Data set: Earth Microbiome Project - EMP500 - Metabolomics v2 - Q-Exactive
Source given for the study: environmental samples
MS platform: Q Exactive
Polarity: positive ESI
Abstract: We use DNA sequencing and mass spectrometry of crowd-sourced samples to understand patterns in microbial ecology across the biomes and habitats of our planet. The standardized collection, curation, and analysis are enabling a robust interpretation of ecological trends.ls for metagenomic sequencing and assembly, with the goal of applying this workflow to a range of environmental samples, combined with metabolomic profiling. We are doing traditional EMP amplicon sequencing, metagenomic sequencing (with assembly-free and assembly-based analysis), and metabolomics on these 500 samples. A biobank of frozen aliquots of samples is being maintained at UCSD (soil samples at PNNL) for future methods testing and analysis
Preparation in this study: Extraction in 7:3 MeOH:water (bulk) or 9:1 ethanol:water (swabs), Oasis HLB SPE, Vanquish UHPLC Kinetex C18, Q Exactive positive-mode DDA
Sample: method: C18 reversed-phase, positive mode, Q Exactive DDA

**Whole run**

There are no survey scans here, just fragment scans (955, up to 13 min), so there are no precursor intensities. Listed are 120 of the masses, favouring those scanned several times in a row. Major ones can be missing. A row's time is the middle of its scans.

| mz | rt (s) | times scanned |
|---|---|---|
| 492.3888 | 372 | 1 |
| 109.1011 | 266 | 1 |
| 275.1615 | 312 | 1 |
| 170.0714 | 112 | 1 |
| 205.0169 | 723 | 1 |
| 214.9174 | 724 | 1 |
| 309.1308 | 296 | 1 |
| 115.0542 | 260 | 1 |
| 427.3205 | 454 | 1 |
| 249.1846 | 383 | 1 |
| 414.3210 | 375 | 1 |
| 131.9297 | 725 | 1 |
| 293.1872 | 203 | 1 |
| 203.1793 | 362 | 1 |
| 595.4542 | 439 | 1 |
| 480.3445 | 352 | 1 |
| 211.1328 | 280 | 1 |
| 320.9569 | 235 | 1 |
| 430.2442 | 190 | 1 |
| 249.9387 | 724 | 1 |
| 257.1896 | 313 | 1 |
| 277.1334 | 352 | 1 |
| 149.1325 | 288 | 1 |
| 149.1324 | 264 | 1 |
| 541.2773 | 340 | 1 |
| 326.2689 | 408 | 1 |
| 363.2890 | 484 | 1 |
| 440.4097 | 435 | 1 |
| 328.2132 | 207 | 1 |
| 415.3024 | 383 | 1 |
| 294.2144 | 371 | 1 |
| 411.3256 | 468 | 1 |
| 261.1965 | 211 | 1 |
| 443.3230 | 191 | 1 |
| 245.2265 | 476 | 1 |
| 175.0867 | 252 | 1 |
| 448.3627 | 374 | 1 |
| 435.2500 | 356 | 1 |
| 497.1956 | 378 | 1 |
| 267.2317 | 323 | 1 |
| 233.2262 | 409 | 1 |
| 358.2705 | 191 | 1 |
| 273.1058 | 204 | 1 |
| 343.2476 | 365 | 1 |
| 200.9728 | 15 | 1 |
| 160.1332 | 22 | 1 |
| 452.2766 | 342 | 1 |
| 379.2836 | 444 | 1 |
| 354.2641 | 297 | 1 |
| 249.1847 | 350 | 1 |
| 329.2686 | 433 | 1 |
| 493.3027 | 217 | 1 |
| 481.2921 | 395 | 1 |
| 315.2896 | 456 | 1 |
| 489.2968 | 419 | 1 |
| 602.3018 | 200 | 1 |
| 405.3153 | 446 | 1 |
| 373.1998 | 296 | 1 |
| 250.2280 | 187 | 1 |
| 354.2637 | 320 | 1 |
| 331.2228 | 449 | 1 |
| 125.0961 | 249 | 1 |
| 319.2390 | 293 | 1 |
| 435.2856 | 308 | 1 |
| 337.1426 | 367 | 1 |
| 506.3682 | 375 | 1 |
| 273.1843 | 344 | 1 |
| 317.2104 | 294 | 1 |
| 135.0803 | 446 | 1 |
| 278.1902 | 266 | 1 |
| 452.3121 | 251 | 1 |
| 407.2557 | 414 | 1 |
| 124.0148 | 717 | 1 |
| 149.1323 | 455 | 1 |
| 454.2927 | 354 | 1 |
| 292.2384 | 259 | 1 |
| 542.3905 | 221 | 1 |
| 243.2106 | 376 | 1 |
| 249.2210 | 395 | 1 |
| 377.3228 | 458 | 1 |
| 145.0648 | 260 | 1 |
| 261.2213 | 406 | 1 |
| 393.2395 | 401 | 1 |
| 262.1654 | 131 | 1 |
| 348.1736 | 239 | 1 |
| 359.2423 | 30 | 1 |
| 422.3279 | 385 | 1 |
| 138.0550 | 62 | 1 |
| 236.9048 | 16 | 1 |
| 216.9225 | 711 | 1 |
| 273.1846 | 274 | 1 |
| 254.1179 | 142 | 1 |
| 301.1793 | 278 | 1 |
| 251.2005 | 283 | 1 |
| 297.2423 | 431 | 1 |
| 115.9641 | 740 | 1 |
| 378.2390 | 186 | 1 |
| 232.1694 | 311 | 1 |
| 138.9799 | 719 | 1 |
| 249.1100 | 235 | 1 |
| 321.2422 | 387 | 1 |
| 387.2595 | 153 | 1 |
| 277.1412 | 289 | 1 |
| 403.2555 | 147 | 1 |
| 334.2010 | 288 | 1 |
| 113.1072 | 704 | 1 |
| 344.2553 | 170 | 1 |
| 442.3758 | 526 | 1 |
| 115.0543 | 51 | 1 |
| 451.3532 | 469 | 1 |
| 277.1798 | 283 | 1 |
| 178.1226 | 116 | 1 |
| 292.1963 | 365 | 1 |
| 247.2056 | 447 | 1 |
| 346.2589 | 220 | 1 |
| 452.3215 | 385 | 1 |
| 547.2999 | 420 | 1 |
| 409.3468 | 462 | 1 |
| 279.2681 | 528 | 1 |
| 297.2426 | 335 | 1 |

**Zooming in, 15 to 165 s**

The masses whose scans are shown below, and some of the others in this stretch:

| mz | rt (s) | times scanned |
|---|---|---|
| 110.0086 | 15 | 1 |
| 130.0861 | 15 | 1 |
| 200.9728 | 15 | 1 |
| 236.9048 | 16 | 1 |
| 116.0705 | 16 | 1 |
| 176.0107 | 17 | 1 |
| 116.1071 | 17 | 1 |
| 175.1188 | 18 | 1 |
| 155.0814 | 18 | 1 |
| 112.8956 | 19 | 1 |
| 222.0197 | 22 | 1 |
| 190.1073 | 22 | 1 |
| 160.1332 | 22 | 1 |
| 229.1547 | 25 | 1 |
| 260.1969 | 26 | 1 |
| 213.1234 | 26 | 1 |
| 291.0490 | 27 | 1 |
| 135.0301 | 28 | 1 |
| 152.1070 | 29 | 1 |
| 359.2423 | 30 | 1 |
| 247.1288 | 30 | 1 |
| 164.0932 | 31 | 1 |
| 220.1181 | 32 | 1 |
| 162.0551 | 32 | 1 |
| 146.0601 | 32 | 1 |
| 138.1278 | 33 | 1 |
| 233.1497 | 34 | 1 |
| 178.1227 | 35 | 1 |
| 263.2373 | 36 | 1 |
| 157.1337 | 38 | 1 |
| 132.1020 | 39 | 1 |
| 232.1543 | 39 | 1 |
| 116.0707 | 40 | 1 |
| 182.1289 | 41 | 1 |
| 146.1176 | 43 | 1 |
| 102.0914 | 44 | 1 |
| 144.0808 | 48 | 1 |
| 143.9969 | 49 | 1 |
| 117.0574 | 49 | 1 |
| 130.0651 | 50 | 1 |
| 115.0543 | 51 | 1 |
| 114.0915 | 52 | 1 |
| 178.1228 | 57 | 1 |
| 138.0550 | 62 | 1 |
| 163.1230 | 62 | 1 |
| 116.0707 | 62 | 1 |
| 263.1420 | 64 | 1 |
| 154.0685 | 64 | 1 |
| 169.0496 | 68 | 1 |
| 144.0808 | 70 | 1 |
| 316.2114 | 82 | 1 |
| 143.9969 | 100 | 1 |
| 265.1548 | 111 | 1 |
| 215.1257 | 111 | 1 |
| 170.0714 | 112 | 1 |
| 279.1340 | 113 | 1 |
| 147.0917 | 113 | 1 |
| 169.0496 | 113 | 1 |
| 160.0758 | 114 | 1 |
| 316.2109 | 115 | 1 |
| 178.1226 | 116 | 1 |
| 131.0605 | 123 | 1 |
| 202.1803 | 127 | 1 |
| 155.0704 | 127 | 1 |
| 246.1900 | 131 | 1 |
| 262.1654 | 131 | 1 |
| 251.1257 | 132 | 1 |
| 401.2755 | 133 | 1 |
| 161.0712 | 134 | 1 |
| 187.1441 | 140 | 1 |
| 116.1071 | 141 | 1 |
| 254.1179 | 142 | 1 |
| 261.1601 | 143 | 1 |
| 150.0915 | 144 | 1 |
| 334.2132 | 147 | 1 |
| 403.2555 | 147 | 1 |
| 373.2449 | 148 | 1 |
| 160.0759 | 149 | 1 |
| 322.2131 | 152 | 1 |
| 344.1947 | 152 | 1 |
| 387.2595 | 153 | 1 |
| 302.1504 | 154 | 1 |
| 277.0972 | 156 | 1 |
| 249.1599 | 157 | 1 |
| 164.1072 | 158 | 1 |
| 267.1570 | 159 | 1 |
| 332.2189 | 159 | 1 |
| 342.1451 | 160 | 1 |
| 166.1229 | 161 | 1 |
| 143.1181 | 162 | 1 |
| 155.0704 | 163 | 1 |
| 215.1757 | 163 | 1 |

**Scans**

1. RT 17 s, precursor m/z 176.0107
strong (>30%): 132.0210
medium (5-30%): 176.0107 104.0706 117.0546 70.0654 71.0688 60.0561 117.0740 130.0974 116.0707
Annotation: C7H7KNO2+; most likely C7H7NO2 as [M+K]+. No structure assigned. Another ion of the same compound would help confirm this. (p = 0.87).
Peak assignments: 132.0210 = C6H7KN+; 176.0107 = C7H7KNO2+ precursor

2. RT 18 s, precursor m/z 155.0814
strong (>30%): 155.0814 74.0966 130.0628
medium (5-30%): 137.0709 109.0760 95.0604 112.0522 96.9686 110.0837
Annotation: Appears at about the same time as scan 1, and the two masses fit one molecule, C7H7NO2, as [M+K]+ there and [M+NH4]+ here. So this ion is probably C7H11N2O2+.

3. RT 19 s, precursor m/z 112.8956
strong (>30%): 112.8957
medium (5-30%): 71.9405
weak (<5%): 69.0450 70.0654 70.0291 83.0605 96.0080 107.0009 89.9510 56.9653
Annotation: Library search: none. No confident formula.

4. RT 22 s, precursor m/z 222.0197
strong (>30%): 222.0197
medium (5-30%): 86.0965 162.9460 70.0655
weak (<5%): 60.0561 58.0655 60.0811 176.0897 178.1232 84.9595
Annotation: [M+K]+ of C5H13NO4S, probably choline sulfate, C[N+](C)(C)CCOS(=O)(=O)[O-]. (p = 0.73).
Possible structures for C5H13NO4S [M+K]+ (probability): choline sulfate, C[N+](C)(C)CCOS(=O)(=O)[O-] (73%); something else (27%)
Peak assignments: 58.0655 = C3H8N+ dimethyliminium; 60.0811 = C3H10N+ protonated trimethylamine; 70.0655 = C4H8N+; 86.0965 = C5H12N+; 162.9460 = C2H4KO4S+; 222.0197 = C5H13KNO4S+ precursor

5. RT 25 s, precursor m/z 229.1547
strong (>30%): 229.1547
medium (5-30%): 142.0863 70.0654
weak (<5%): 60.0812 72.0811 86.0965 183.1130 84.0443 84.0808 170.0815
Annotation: Tentatively Tmap, CC(C(=O)N1CCCC1C(=O)[O-])[N+](C)(C)C (C11H21N2O3, [M]+). (p = 0.67). Likely class: Carboxylic acids and derivatives.
Possible structures for C11H20N2O3 [M]+ (probability): Tmap, CC(C(=O)N1CCCC1C(=O)[O-])[N+](C)(C)C (67%); something else (33%)
Peak assignments: 60.0812 = C3H10N+; 70.0654 = C4H8N+; 72.0811 = C4H10N+; 84.0443 = C4H6NO+; 84.0808 = C5H10N+; 86.0965 = C5H12N+; 142.0863 = C7H12NO2+; 170.0815 = C8H12NO3+; 183.1130 = C9H15N2O2+; 229.1547 = C11H21N2O3+ precursor

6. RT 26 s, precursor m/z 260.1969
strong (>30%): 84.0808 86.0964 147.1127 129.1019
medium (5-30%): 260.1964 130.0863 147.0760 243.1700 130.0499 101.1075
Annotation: Tentatively H-Lys-Leu-OH, CC(C)CC(NC(=O)C(N)CCCCN)C(=O)O or a related isomer (C12H25N3O3, [M+H]+). (p = 0.56). Likely class: Carboxylic acids and derivatives.
Peak assignments: 84.0808 = C5H10N+; 86.0964 = C5H12N+; 101.1075 = C5H13N2+; 129.1019 = C6H13N2O+; 130.0499 = C5H8NO3+; 130.0863 = C6H12NO2+; 147.0760 = C5H11N2O3+; 147.1127 = C6H15N2O2+; 243.1700 = C12H23N2O3+; 260.1964 = C12H26N3O3+ precursor

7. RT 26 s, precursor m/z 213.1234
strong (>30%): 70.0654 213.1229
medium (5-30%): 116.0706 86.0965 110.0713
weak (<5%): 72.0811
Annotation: Tentatively Pro-Pro, O=C(O)C1CCCN1C(=O)C1CCCN1 or a related isomer (C10H16N2O3, [M+H]+). (p = 0.60). Likely class: Carboxylic acids and derivatives.
Peak assignments: 70.0654 = C4H8N+; 72.0811 = C4H10N+; 86.0965 = C5H12N+; 116.0706 = C5H10NO2+; 213.1229 = C10H17N2O3+ precursor

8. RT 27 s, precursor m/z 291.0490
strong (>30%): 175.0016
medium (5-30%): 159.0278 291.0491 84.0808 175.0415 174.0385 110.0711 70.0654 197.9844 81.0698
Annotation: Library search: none. Formula candidates: C8H12N4O6P+ 0.25. Fragments with one fitting formula: 110.0711 C5H8N3+, 84.0808 C5H10N+, 81.0698 C6H9+, 70.0654 C4H8N+.

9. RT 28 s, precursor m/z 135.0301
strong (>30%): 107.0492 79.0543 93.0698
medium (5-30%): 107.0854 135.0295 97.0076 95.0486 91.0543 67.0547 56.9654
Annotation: Ion formula probably C5H3N4O+. Another ion of the same compound would help confirm this.

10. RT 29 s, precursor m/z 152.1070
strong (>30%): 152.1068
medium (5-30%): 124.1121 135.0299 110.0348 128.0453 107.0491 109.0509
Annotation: Ion formula probably C9H14NO+.

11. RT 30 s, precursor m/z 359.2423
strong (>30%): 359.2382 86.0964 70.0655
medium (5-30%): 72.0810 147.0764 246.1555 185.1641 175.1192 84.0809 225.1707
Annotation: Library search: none. No confident formula. Fragments with one fitting formula: 147.0764 C5H11N2O3+, 86.0964 C5H12N+, 84.0809 C5H10N+, 72.0810 C4H10N+, 70.0655 C4H8N+. Commonly read as 86.0964 (leucine or isoleucine immonium), 84.0809 (lysine or pipecolate immonium), 70.0655 (proline immonium), though other structures fit.

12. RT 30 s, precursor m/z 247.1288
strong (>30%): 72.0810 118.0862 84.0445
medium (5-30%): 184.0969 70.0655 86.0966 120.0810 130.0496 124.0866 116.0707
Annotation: Tentatively gamma-glutamylvaline, CC(C)C(NC(=O)CCC(N)C(=O)O)C(=O)O (C10H18N2O5, [M+H]+). (p = 0.68). Likely class: Carboxylic acids and derivatives.
Possible structures for C10H18N2O5 [M+H]+ (probability): gamma-glutamylvaline, CC(C)C(NC(=O)CCC(N)C(=O)O)C(=O)O (68%); 2-amino-5-[[(1S)-1-carboxybutyl]amino]-5-oxopentanoic acid, CCCC(NC(=O)CCC(N)C(=O)O)C(=O)O (4%); something else (28%)
Peak assignments: 70.0655 = C4H8N+; 72.0810 = C4H10N+; 84.0445 = C4H6NO+; 86.0966 = C5H12N+; 116.0707 = C5H10NO2+; 118.0862 = C5H12NO2+; 120.0810 = C8H10N+; 130.0496 = C5H8NO3+; 184.0969 = C9H14NO3+

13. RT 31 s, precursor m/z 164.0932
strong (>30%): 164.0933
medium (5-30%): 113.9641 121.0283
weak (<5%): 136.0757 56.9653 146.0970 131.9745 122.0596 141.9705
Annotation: Ion formula probably C7H10N5+. This scan alone may not settle the call.

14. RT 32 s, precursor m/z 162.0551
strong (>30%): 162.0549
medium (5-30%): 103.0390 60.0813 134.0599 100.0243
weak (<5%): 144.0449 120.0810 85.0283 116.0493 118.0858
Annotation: Ion formula probably C9H8NO2+.

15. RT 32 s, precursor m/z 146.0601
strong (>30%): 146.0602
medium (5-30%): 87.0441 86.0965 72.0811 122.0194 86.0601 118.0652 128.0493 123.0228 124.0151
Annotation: Ion formula probably C9H8NO+.

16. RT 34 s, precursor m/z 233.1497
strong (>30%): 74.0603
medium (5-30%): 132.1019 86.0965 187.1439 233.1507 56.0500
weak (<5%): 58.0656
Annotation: C10H21N2O4+; most likely C10H20N2O4 as [M+H]+. No structure assigned. (p = 0.99). Likely class: Carboxylic acids and derivatives.
Peak assignments: 56.0500 = C3H6N+; 58.0656 = C3H8N+; 74.0603 = C3H8NO+; 86.0965 = C5H12N+; 132.1019 = C6H14NO2+; 187.1439 = C9H19N2O2+; 233.1507 = C10H21N2O4+ precursor

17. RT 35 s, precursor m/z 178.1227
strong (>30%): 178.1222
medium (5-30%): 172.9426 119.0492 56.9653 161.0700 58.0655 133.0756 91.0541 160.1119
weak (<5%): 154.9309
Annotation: Ion formula C11H16NO+; adduct and structure open.

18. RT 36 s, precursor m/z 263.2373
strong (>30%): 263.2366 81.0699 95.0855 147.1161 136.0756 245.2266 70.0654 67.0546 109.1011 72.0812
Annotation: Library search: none. No confident formula. Mass differences fit H2O to 245.2266. Fragments with one fitting formula: 109.1011 C8H13+, 95.0855 C7H11+, 81.0699 C6H9+, 67.0546 C5H7+.

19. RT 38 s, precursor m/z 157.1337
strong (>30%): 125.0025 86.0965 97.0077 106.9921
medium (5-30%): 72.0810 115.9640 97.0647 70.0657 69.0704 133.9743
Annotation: C8H17N2O+; most likely C8H16N2O as [M+H]+. No structure assigned. Much of the strong signal is not assigned to this ion.

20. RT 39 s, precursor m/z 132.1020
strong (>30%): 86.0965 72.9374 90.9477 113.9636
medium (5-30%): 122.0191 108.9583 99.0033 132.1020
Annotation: Tentatively Leucine, CC(C)CC(N)C(=O)O or a related isomer (C6H13NO2, [M+H]+). Much of the strong signal is not assigned to this ion.

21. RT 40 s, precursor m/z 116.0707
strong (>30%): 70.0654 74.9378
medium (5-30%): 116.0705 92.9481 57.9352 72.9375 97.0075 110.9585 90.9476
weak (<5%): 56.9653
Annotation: [M+H]+ of C5H9NO2, probably Proline, O=C(O)C1CCCN1. This scan alone may not settle the call. (p = 0.76).
Possible structures for C5H9NO2 [M+H]+ (probability): Proline, O=C(O)C1CCCN1 (76%); something else (24%)
Peak assignments: 70.0654 = C4H8N+ pyrrolinium (proline/pyrrolidine immonium); 116.0705 = C5H10NO2+ precursor

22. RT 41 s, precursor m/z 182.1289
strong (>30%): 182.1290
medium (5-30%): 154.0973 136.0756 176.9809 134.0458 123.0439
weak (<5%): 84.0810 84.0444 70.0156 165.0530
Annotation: Ion formula probably C9H16N3O+. (p = 0.51).
Possible structures for C9H15N3O [M+H]+ (probability): 2-(diethylamino)-4-methyl-1H-pyrimidin-6-one, CCN(CC)c1nc(C)cc(=O)[nH]1 (32%); 4-ethoxy-N-ethyl-6-methylpyrimidin-2-amine, CCNc1nc(C)cc(OCC)n1 (4%); something else (64%)
Peak assignments: 84.0444 = C4H6NO+; 84.0810 = C5H10N+; 136.0756 = C8H10NO+; 154.0973 = C7H12N3O+; 182.1290 = C9H16N3O+ precursor

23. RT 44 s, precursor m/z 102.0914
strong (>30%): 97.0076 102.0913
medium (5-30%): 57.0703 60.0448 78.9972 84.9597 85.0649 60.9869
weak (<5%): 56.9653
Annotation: Ion formula C5H12NO+; adduct and structure open.

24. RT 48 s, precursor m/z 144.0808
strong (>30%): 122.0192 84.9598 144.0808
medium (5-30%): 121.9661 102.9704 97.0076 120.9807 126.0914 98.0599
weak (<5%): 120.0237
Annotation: Ion formula probably C10H10N+. This scan alone may not settle the call. Much of the strong signal is not assigned to this ion.

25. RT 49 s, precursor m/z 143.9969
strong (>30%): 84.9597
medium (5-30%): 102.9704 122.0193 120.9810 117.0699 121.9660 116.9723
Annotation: Likely inorganic or metal-containing ion. (p = 0.80)

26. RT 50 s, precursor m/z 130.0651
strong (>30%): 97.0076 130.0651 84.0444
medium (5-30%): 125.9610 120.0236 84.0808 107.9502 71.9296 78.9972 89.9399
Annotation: Ion formula probably C9H8N+. This scan alone may not settle the call. Much of the strong signal is not assigned to this ion.

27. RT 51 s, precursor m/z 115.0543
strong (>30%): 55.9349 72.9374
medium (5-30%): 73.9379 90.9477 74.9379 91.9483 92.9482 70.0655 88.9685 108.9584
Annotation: Likely inorganic or metal-containing ion. (p = 0.80)

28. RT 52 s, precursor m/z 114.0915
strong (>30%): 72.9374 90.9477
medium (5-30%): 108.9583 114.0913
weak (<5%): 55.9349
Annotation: Ion formula probably C6H12NO+. Much of the strong signal is not assigned to this ion.

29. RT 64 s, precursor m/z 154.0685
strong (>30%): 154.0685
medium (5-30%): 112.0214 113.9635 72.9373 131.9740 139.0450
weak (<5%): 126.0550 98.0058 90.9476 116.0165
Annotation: C8H12NS+; most likely C8H11NS as [M+H]+. No structure assigned.

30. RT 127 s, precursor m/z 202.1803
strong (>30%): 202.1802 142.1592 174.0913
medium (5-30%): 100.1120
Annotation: C11H24NO2+; most likely C11H23NO2 as [M+H]+. No structure assigned. (p = 0.90). Likely class: Carboxylic acids and derivatives.
Peak assignments: 100.1120 = C6H14N+; 142.1592 = C9H20N+; 202.1802 = C11H24NO2+ precursor

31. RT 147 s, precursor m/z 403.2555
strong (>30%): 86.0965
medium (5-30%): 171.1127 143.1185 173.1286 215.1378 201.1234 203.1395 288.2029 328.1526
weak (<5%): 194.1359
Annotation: C18H35N4O6+; most likely C18H34N4O6 as [M+H]+. No structure assigned. This scan alone may not settle the call. (p = 0.89).
Peak assignments: 86.0965 = C5H12N+; 143.1185 = C7H15N2O+; 171.1127 = C8H15N2O2+; 173.1286 = C8H17N2O2+; 201.1234 = C9H17N2O3+; 203.1395 = C9H19N2O3+

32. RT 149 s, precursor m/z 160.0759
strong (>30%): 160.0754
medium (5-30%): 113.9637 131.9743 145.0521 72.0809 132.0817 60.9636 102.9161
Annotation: Ion formula C10H10NO+; adduct and structure open.

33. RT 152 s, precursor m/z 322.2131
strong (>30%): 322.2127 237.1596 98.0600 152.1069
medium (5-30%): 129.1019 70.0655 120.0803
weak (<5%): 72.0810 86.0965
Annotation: C17H28N3O3+; most likely C17H27N3O3 as [M+H]+. No structure assigned. (p = 0.71).
Peak assignments: 70.0655 = C4H8N+; 72.0810 = C4H10N+; 86.0965 = C5H12N+; 98.0600 = C5H8NO+; 120.0803 = C8H10N+; 129.1019 = C6H13N2O+; 152.1069 = C9H14NO+; 237.1596 = C13H21N2O2+; 322.2127 = C17H28N3O3+ precursor

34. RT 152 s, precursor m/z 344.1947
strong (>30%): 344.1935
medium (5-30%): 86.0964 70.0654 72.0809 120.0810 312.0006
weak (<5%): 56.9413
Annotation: Appears at about the same time as scan 33, and together they fit one molecule, C17H27N3O3, as [M+H]+ there and [M+Na]+ here. That would make the ion C17H27N3NaO3+.
Peak assignments: 70.0654 = C4H8N+; 72.0809 = C4H10N+; 86.0964 = C5H12N+; 120.0810 = C8H10N+; 344.1935 = C17H27N3NaO3+ precursor

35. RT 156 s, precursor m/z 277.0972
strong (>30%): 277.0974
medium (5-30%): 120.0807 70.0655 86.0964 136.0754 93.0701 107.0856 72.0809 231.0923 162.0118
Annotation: Ion formula probably C17H13N2O2+.

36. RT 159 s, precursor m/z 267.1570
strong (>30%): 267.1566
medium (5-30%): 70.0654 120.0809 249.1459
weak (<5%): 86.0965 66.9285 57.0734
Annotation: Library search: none. No confident formula. Mass differences fit H2O to 249.1459. Fragments with one fitting formula: 120.0809 C8H10N+, 86.0965 C5H12N+, 70.0654 C4H8N+. Commonly read as 120.0809 (phenylalanine immonium), 86.0965 (leucine or isoleucine immonium), 70.0654 (proline immonium), though other structures fit.

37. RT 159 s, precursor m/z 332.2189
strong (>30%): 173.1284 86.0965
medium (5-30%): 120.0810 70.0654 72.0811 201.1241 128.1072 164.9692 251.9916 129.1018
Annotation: C15H30N3O5+; most likely C15H29N3O5 as [M+H]+. No structure assigned. (p = 0.96). Likely class: Carboxylic acids and derivatives.
Possible structures for C15H29N3O5 [M+H]+ (probability): Ser-Ile-Ile, CCC(C)C(NC(=O)C(NC(=O)C(N)CO)C(C)CC)C(=O)O (16%); Ser-Ile-Leu, CCC(C)C(NC(=O)C(N)CO)C(=O)NC(CC(C)C)C(=O)O (10%); Ser-Leu-Leu, CC(C)CC(NC(=O)C(CC(C)C)NC(=O)C(N)CO)C(=O)O (4%); Ser-Leu-Ile, CCC(C)C(NC(=O)C(CC(C)C)NC(=O)C(N)CO)C(=O)O (4%); something else (66%)
Peak assignments: 70.0654 = C4H8N+; 72.0811 = C4H10N+; 86.0965 = C5H12N+; 120.0810 = C8H10N+; 128.1072 = C7H14NO+; 129.1018 = C6H13N2O+; 173.1284 = C8H17N2O2+; 201.1241 = C9H17N2O3+

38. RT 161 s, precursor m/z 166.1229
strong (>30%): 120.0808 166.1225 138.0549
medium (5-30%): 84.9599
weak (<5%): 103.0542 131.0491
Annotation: Ion formula probably C10H16NO+. This scan alone may not settle the call. (p = 0.88).
Peak assignments: 103.0542 = C8H7+; 120.0808 = C8H10N+; 166.1225 = C10H16NO+ precursor

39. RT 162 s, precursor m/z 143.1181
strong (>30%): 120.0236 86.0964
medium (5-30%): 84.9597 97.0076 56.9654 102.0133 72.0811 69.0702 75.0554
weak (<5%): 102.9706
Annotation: C7H15N2O+; most likely C7H14N2O as [M+H]+. No structure assigned. Much of the strong signal is not assigned to this ion.

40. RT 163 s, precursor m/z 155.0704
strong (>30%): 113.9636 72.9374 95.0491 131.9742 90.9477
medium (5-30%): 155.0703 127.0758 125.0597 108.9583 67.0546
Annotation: Ion formula C8H11O3+; adduct and structure open. Much of the strong signal is not assigned to this ion.

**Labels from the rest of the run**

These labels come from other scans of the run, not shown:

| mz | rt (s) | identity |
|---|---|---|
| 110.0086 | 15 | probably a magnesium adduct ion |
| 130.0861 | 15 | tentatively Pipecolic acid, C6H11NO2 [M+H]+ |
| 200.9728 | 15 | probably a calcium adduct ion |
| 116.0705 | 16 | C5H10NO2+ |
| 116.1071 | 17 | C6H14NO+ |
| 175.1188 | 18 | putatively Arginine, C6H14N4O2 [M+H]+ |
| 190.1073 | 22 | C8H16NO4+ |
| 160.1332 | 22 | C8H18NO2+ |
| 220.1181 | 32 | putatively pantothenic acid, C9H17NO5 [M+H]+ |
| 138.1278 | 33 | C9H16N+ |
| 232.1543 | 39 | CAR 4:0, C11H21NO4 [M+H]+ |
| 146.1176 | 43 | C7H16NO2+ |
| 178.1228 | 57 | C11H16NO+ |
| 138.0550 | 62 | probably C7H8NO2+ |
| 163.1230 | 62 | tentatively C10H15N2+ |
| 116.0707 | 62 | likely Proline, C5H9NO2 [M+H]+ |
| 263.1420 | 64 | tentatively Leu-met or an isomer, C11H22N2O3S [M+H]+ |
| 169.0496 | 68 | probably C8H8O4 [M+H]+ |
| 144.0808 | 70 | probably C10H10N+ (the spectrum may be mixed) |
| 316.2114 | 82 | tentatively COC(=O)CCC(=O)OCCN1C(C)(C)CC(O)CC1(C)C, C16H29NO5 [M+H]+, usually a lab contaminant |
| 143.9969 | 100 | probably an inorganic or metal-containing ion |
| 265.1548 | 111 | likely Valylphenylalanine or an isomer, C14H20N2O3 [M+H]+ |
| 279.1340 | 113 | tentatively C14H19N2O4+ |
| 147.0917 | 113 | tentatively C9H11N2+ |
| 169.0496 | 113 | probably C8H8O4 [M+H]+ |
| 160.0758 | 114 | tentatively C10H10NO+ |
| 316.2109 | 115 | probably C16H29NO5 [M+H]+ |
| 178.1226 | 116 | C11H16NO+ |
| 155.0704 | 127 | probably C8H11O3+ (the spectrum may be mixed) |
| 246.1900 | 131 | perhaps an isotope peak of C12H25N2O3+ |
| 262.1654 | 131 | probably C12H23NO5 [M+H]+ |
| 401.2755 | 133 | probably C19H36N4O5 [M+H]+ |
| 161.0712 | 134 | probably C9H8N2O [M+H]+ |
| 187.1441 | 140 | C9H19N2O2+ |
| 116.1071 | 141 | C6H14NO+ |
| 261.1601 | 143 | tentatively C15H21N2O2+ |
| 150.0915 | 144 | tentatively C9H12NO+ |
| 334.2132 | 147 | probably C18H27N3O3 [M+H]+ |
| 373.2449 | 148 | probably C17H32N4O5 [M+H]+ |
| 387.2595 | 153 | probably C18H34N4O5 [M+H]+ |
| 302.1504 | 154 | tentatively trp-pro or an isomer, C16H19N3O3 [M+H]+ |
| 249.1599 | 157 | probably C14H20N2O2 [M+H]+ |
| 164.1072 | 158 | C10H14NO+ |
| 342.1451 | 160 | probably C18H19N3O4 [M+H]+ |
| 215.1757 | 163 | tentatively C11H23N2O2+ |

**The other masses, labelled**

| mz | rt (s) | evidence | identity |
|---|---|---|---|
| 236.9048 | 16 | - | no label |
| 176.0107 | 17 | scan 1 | probably C7H7NO2 [M+K]+ |
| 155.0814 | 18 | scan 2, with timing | probably [M+NH4]+ of the molecule that gives 176.0107 (C7H7NO2) |
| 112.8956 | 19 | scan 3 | no label |
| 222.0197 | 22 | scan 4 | likely choline sulfate, C5H13NO4S [M+K]+ |
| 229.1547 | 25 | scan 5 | tentatively Tmap, C11H21N2O3 [M]+ |
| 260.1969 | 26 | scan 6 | tentatively H-Lys-Leu-OH or an isomer, C12H25N3O3 [M+H]+ |
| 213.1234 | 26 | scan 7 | tentatively Pro-Pro or an isomer, C10H16N2O3 [M+H]+ |
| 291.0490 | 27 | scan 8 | no label |
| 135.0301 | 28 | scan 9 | tentatively C5H3N4O+ |
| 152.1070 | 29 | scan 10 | tentatively C9H14NO+ |
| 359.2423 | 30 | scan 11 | no label |
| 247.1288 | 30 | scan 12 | tentatively gamma-glutamylvaline, C10H18N2O5 [M+H]+ |
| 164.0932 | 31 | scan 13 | tentatively C7H10N5+ |
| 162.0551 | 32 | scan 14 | tentatively C9H8NO2+ |
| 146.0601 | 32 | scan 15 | tentatively C9H8NO+ |
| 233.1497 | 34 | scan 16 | probably C10H20N2O4 [M+H]+ |
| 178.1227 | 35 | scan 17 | probably C11H16NO+ |
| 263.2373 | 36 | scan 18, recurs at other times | no label (perhaps background, or a peak's tail) |
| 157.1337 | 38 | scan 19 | probably C8H16N2O [M+H]+ (the spectrum may be mixed) |
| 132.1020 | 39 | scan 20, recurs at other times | tentatively Leucine or an isomer, C6H13NO2 [M+H]+ (the spectrum may be mixed) (perhaps background, or a peak's tail) |
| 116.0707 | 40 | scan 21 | likely Proline, C5H9NO2 [M+H]+ |
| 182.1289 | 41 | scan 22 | tentatively C9H16N3O+ |
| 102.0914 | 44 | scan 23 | probably C5H12NO+ |
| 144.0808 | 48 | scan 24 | tentatively C10H10N+ (the spectrum may be mixed) |
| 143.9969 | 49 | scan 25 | probably an inorganic or metal-containing ion |
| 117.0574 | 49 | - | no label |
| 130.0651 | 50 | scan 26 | tentatively C9H8N+ (the spectrum may be mixed) |
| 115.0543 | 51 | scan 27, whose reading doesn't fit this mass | no label |
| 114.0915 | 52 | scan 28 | tentatively C6H12NO+ (the spectrum may be mixed) |
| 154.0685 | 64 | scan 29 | probably C8H11NS [M+H]+ |
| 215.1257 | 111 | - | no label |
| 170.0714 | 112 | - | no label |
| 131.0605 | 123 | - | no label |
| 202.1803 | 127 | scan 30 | probably C11H23NO2 [M+H]+ |
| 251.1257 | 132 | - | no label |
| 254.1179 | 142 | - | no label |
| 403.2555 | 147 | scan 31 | probably C18H34N4O6 [M+H]+ |
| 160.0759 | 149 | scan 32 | probably C10H10NO+ |
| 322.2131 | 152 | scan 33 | probably C17H27N3O3 [M+H]+ |
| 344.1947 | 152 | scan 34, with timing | probably [M+Na]+ of the molecule that gives 322.2131 (C17H27N3O3) |
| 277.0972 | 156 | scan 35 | tentatively C17H13N2O2+ |
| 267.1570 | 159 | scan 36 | no label |
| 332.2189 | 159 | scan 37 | probably C15H29N3O5 [M+H]+ |
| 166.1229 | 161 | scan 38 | tentatively C10H16NO+ |
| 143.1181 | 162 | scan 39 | probably C7H14N2O [M+H]+ (the spectrum may be mixed) |
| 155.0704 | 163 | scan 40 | probably C8H11O3+ (the spectrum may be mixed) |

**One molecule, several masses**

- At 17 s, 2 masses probably come from one molecule, C7H7NO2: 176.0107 [M+K]+ and 155.0814 [M+NH4]+.
- At 152 s, 2 masses probably come from one molecule, C17H27N3O3: 322.2131 [M+H]+ and 344.1947 [M+Na]+.